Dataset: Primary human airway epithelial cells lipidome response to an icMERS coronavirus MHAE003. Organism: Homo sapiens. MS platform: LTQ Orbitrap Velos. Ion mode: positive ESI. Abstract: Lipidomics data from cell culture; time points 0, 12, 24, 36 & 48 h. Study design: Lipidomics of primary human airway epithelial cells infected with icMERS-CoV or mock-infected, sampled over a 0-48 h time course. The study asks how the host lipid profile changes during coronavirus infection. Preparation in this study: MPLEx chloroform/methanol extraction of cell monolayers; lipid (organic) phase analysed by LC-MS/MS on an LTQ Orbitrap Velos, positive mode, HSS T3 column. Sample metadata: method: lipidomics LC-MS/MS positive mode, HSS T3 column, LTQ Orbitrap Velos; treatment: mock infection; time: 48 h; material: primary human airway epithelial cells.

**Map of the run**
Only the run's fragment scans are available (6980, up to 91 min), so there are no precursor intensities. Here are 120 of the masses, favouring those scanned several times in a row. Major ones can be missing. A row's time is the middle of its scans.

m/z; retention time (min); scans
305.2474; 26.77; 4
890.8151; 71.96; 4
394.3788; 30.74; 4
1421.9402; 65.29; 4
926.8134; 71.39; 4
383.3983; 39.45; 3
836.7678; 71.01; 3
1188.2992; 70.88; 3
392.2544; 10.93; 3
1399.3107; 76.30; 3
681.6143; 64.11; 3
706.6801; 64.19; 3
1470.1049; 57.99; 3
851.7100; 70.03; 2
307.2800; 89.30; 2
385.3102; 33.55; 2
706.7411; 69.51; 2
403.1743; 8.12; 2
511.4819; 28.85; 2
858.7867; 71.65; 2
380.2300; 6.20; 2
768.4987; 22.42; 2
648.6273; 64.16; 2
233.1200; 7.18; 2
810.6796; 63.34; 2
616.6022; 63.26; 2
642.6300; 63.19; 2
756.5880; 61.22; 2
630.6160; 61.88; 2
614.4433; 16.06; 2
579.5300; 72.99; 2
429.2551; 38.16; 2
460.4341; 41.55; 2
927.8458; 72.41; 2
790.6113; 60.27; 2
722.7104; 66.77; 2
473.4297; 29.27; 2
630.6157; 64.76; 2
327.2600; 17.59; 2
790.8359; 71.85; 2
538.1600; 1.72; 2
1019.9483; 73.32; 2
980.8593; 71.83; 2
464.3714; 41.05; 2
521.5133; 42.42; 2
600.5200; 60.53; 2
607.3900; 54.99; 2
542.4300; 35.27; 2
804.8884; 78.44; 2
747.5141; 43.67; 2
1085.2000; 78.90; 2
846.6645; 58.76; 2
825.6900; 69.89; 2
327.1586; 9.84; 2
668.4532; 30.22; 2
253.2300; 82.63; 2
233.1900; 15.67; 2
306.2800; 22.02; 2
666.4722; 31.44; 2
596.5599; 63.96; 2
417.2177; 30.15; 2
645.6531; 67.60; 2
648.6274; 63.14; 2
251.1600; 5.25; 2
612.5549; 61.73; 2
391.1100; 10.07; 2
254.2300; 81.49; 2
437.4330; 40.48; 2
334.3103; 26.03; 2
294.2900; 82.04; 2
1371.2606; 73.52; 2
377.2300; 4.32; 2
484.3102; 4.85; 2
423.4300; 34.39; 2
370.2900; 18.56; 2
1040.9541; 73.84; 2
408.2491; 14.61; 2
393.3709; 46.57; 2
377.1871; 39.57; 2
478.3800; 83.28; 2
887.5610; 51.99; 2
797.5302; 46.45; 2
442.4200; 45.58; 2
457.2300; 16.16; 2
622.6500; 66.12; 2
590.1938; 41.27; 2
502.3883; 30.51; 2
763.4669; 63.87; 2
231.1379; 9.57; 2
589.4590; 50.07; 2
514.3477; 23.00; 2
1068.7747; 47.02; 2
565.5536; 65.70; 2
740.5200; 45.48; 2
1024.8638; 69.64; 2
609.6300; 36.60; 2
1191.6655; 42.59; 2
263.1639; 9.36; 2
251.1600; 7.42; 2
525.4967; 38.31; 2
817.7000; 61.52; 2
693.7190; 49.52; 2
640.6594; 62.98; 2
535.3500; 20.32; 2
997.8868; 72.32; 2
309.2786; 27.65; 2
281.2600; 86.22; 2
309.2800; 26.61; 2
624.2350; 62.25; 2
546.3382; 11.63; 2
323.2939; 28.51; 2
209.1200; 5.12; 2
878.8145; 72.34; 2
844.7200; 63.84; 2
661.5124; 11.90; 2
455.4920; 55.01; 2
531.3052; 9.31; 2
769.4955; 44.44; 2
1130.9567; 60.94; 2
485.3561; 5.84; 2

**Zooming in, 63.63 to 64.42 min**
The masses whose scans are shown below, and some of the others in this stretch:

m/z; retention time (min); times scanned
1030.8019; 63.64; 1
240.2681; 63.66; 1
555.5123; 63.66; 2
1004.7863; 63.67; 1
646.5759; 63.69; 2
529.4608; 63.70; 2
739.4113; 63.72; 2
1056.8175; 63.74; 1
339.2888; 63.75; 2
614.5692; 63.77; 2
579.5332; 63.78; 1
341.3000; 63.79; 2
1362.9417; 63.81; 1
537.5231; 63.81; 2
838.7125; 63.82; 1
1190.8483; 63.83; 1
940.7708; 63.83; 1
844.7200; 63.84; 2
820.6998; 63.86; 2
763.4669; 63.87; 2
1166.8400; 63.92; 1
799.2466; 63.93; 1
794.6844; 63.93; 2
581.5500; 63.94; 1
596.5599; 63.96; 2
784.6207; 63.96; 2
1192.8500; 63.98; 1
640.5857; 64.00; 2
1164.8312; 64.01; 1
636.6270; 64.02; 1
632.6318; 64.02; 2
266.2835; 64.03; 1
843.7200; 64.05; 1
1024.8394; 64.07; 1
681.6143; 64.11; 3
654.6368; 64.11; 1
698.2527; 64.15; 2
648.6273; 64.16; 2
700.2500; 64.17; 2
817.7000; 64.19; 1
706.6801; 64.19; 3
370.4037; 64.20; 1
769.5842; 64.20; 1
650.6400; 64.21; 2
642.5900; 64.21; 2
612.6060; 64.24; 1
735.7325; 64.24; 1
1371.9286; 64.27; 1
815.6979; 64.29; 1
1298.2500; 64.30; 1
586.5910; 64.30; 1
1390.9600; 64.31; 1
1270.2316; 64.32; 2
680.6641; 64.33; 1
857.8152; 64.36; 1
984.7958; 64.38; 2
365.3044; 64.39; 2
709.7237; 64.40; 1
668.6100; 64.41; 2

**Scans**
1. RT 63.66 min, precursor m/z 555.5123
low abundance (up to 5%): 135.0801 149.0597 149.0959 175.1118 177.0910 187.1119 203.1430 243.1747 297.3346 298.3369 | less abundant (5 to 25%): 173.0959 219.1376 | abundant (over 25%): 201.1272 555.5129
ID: Ranked ion formulas (unconfirmed): C38H67O2+, score 0.88. If C38H67O2+: assigned product ions: 219.1376 C14H19O2+, 201.1272 C14H17O+, 173.0959 C12H13O+. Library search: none.

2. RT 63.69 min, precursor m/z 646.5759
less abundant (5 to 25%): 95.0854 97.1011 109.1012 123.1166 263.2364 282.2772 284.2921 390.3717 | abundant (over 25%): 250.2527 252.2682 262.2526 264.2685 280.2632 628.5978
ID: Likely inorganic or metal-containing ion. A better scan would help confirm this. Estimated probability 0.78.

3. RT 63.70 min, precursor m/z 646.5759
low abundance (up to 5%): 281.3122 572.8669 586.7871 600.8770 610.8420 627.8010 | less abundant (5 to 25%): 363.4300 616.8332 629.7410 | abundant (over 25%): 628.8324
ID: Likely inorganic or metal-containing ion. Estimated probability 0.80.

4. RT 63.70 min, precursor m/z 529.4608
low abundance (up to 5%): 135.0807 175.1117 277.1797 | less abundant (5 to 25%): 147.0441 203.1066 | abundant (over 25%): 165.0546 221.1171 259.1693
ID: [M+H]+ of C35H60O3; a weak lead is CCCCCCCCCCCCCCCCCCOC(=O)C=Cc1cc(C(C)(C)C)c(O)c(C(C)(C)C)c1 or something close to it. Estimated probability 0.66.
Peaks:
- m/z 259.1693 C17H23O2+
- m/z 221.1171 C13H17O3+
- m/z 203.1066 C13H15O2+
- m/z 175.1117 C12H15O+
- m/z 165.0546 C9H9O3+
- m/z 147.0441 C9H7O2+

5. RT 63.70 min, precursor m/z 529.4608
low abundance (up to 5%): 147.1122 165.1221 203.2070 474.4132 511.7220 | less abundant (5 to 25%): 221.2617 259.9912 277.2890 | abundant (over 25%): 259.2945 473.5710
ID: The ion is C35H61O3+. A better scan would help confirm this. Much of the strong signal is not assigned to this ion.

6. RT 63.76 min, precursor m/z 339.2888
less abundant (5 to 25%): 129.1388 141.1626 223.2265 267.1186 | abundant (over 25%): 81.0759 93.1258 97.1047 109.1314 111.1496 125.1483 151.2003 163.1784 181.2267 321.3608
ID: The ion is C21H39O3+. A better scan would help confirm this.

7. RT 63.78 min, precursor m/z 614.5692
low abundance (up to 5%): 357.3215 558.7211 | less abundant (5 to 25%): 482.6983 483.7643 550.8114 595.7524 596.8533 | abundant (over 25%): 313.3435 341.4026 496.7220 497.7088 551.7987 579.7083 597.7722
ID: Best ion formula, uncertain: C37H76NO5+. Much of the strong signal is not assigned to this ion.

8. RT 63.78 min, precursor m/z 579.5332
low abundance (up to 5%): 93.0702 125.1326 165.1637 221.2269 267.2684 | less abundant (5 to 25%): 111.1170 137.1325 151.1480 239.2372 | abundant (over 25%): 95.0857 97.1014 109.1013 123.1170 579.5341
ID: Best ion formula, uncertain: C37H71O4+.
Peaks:
- m/z 579.5341 C37H71O4+ (precursor)
- m/z 267.2684 C18H35O+
- m/z 239.2372 C16H31O+
- m/z 151.1480 C11H19+
- m/z 137.1325 C10H17+
- m/z 123.1170 C9H15+
- m/z 111.1170 C8H15+
- m/z 109.1013 C8H13+
- m/z 97.1014 C7H13+
- m/z 95.0857 C7H11+

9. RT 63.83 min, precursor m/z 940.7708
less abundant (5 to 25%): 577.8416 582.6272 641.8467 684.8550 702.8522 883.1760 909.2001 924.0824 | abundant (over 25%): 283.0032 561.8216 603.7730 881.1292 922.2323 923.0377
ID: Best ion formula, uncertain: C55H107NO8P+.

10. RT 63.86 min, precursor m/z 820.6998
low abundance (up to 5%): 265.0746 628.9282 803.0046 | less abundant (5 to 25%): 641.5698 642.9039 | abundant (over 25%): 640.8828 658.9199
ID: The ion is C50H94NO7+. A better scan would help confirm this. Much of the strong signal is not assigned to this ion.

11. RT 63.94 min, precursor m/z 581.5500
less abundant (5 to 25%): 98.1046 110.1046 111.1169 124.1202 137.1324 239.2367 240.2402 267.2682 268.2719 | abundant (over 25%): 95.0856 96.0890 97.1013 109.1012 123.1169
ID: Best ion formula, uncertain: C37H73O4+. A better scan would help confirm this. Estimated probability 0.69.
Peaks:
- m/z 267.2682 C18H35O+
- m/z 239.2367 C16H31O+
- m/z 137.1324 C10H17+
- m/z 123.1169 C9H15+
- m/z 111.1169 C8H15+
- m/z 109.1012 C8H13+
- m/z 97.1013 C7H13+
- m/z 95.0856 C7H11+

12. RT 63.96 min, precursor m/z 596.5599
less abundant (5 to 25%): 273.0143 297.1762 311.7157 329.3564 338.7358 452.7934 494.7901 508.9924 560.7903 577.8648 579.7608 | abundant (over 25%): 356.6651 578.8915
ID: Best ion formula, uncertain: C37H74NO4+. A better scan would help confirm this.

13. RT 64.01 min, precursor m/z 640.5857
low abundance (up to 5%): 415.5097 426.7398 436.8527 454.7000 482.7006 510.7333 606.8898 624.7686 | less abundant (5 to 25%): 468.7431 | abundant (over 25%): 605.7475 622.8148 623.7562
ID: Best ion formula, uncertain: C39H78NO5+. Much of the strong signal is not assigned to this ion.

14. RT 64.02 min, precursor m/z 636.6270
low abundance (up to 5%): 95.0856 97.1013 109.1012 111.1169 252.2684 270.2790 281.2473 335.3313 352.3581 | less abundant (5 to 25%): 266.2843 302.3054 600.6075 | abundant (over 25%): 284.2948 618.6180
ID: A weak lead: Cer 41:1;O2, C41H81NO3, [M+H]+. Estimated probability 0.55.
Peaks:
- m/z 618.6180 C41H80NO2+ (loss of H2O)
- m/z 600.6075 C41H78NO+ (loss of 2 H2O)
- m/z 302.3054 C18H40NO2+
- m/z 284.2948 C18H38NO+
- m/z 270.2790 C17H36NO+
- m/z 266.2843 C18H36N+

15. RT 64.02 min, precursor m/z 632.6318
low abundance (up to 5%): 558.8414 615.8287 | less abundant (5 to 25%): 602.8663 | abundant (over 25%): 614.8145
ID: The ion is C42H82NO2+. A better scan would help confirm this. Much of the strong signal is not assigned to this ion.

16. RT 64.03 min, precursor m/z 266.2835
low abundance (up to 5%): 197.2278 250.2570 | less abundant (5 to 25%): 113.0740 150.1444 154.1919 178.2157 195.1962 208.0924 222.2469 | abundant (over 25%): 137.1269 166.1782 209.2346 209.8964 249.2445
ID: Best ion formula, uncertain: C18H36N+. Much of the strong signal is not assigned to this ion.

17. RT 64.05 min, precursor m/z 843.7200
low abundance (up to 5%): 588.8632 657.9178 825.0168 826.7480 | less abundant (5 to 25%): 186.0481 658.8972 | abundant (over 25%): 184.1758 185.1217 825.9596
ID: Best ion formula, uncertain: C49H98N2O6P+. What was isolated is the M+2 isotope of that ion.

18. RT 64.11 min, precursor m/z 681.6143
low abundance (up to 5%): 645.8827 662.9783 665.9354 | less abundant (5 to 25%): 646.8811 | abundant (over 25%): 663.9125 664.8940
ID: Best ion formula, uncertain: C41H81N2O5+. This ion alone may not settle the call. Much of the strong signal is not assigned to this ion.

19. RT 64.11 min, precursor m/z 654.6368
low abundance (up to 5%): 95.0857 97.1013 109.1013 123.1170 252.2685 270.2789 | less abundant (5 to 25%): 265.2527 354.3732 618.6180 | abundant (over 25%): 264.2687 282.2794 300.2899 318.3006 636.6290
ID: Probably Cer 41:0;O3, C41H83NO4, as [M+H]+. Estimated probability 0.78.
Peaks:
- m/z 636.6290 C41H82NO3+ (loss of H2O)
- m/z 618.6180 C41H80NO2+ (loss of 2 H2O)
- m/z 354.3732 C23H48NO+
- m/z 318.3006 C18H40NO3+
- m/z 300.2899 C18H38NO2+
- m/z 282.2794 C18H36NO+
- m/z 265.2527 C18H33O+
- m/z 264.2687 C18H34N+
- m/z 252.2685 C17H34N+

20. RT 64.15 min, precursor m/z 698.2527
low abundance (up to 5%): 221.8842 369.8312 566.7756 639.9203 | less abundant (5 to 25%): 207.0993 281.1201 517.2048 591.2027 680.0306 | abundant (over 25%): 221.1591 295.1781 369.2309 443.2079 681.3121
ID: Likely siloxane background ion. A better scan would help confirm this. Estimated probability 0.93.

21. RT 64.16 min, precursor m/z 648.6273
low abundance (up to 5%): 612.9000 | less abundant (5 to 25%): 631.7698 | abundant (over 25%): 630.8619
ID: The ion is C42H82NO3+. A better scan would help confirm this. Much of the strong signal is not assigned to this ion.

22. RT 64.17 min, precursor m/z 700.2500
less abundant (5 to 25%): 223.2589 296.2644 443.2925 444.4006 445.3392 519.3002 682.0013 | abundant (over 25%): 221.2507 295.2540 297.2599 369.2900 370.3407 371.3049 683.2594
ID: Likely siloxane background ion. A better scan would help confirm this. Estimated probability 0.93.

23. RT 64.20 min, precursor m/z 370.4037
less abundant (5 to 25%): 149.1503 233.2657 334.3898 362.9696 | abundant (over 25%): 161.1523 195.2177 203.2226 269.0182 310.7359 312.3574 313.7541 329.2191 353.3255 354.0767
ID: The ion is C24H52NO+. A better scan would help confirm this. Much of the strong signal is not assigned to this ion.

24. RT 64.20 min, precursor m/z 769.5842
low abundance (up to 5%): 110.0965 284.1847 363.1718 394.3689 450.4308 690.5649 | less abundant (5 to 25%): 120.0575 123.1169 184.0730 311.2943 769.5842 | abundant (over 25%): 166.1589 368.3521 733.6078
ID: Losses from the precursor: HCl to 733.6078. Fragments with one fitting formula: 166.1589 C11H20N+, 123.1169 C9H15+. No formula scored well. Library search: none.

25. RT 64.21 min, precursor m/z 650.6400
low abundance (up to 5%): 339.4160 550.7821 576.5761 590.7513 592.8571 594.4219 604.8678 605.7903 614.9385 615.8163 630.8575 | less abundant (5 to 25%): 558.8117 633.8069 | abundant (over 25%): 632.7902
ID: Best ion formula, uncertain: C42H84NO3+. A better scan would help confirm this. Much of the strong signal is not assigned to this ion.

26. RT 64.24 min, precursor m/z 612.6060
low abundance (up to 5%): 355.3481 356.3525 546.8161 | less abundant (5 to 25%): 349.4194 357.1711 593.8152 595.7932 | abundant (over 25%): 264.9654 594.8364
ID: Likely inorganic or metal-containing ion. Estimated probability 0.80.

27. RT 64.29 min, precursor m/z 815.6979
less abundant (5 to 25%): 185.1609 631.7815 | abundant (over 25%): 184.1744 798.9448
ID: Best ion formula, uncertain: C47H96N2O6P+. Much of the strong signal is not assigned to this ion.

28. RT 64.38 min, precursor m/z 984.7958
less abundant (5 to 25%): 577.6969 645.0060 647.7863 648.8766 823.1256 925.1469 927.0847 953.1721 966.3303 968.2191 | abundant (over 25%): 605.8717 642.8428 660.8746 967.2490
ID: Best ion formula, uncertain: C64H106NO6+. A better scan would help confirm this. Much of the strong signal is not assigned to this ion.

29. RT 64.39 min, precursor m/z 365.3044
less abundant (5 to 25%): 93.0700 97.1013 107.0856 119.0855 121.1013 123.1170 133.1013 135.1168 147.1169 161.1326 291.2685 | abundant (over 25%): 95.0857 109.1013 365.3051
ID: A weak lead: MG 20:2, C23H42O4, [M+H-H2O]+. Estimated probability 0.50.
Peaks:
- m/z 365.3051 C23H41O3+ (precursor)
- m/z 291.2685 C20H35O+ (loss of C3H6O2)
- m/z 161.1326 C12H17+
- m/z 147.1169 C11H15+
- m/z 135.1168 C10H15+
- m/z 133.1013 C10H13+
- m/z 123.1170 C9H15+
- m/z 121.1013 C9H13+
- m/z 119.0855 C9H11+
- m/z 109.1013 C8H13+
- m/z 107.0856 C8H11+
- m/z 97.1013 C7H13+
- m/z 95.0857 C7H11+
- m/z 93.0700 C7H9+

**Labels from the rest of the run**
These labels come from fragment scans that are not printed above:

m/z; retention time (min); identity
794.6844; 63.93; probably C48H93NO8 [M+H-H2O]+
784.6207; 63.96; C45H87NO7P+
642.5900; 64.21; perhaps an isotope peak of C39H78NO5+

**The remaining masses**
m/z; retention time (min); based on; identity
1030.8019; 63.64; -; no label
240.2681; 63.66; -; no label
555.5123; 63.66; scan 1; no label
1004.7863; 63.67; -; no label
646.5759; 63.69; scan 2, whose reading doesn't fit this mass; no label
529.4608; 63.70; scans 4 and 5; tentatively CCCCCCCCCCCCCCCCCCOC(=O)C=Cc1cc(C(C)(C)C)c(O)c(C(C)(C)C)c1 or an isomer, C35H60O3 [M+H]+, usually a lab contaminant
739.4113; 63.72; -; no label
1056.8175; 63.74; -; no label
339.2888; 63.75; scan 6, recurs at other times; probably C21H39O3+ (perhaps background, or a peak's tail)
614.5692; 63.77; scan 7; tentatively C37H76NO5+ (the spectrum may be mixed)
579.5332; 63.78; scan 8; tentatively C37H71O4+
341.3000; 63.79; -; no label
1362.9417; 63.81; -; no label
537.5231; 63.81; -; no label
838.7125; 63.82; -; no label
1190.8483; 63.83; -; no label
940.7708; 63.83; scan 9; tentatively C55H107NO8P+
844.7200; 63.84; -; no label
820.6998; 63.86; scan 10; probably C50H94NO7+ (the spectrum may be mixed)
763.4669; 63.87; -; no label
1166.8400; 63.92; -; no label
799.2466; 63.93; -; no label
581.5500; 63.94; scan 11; tentatively C37H73O4+
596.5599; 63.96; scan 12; tentatively C37H74NO4+
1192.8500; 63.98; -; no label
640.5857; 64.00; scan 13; tentatively C39H78NO5+ (the spectrum may be mixed)
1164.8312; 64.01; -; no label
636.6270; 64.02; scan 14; tentatively Cer 41:1;O2, C41H81NO3 [M+H]+
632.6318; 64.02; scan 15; probably C42H82NO2+ (the spectrum may be mixed)
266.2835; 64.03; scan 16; tentatively C18H36N+ (the spectrum may be mixed)
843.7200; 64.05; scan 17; perhaps an isotope peak of C49H98N2O6P+
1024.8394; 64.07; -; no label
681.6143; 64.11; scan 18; tentatively C41H81N2O5+ (the spectrum may be mixed)
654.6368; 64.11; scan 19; likely Cer 41:0;O3, C41H83NO4 [M+H]+
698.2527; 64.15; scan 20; probably a siloxane background ion
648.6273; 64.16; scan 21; probably C42H82NO3+ (the spectrum may be mixed)
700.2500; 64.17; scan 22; probably a siloxane background ion
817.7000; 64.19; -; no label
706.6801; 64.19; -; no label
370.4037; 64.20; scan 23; probably C24H52NO+ (the spectrum may be mixed)
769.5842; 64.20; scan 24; no label
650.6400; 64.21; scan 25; tentatively C42H84NO3+ (the spectrum may be mixed)
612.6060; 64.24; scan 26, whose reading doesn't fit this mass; no label
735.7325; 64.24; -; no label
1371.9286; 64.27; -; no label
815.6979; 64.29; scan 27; tentatively C47H96N2O6P+ (the spectrum may be mixed)
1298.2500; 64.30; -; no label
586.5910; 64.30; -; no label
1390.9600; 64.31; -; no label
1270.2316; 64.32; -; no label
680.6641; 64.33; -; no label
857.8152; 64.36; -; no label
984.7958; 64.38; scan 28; tentatively C64H106NO6+ (the spectrum may be mixed)
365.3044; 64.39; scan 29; tentatively MG 20:2, C23H42O4 [M+H-H2O]+
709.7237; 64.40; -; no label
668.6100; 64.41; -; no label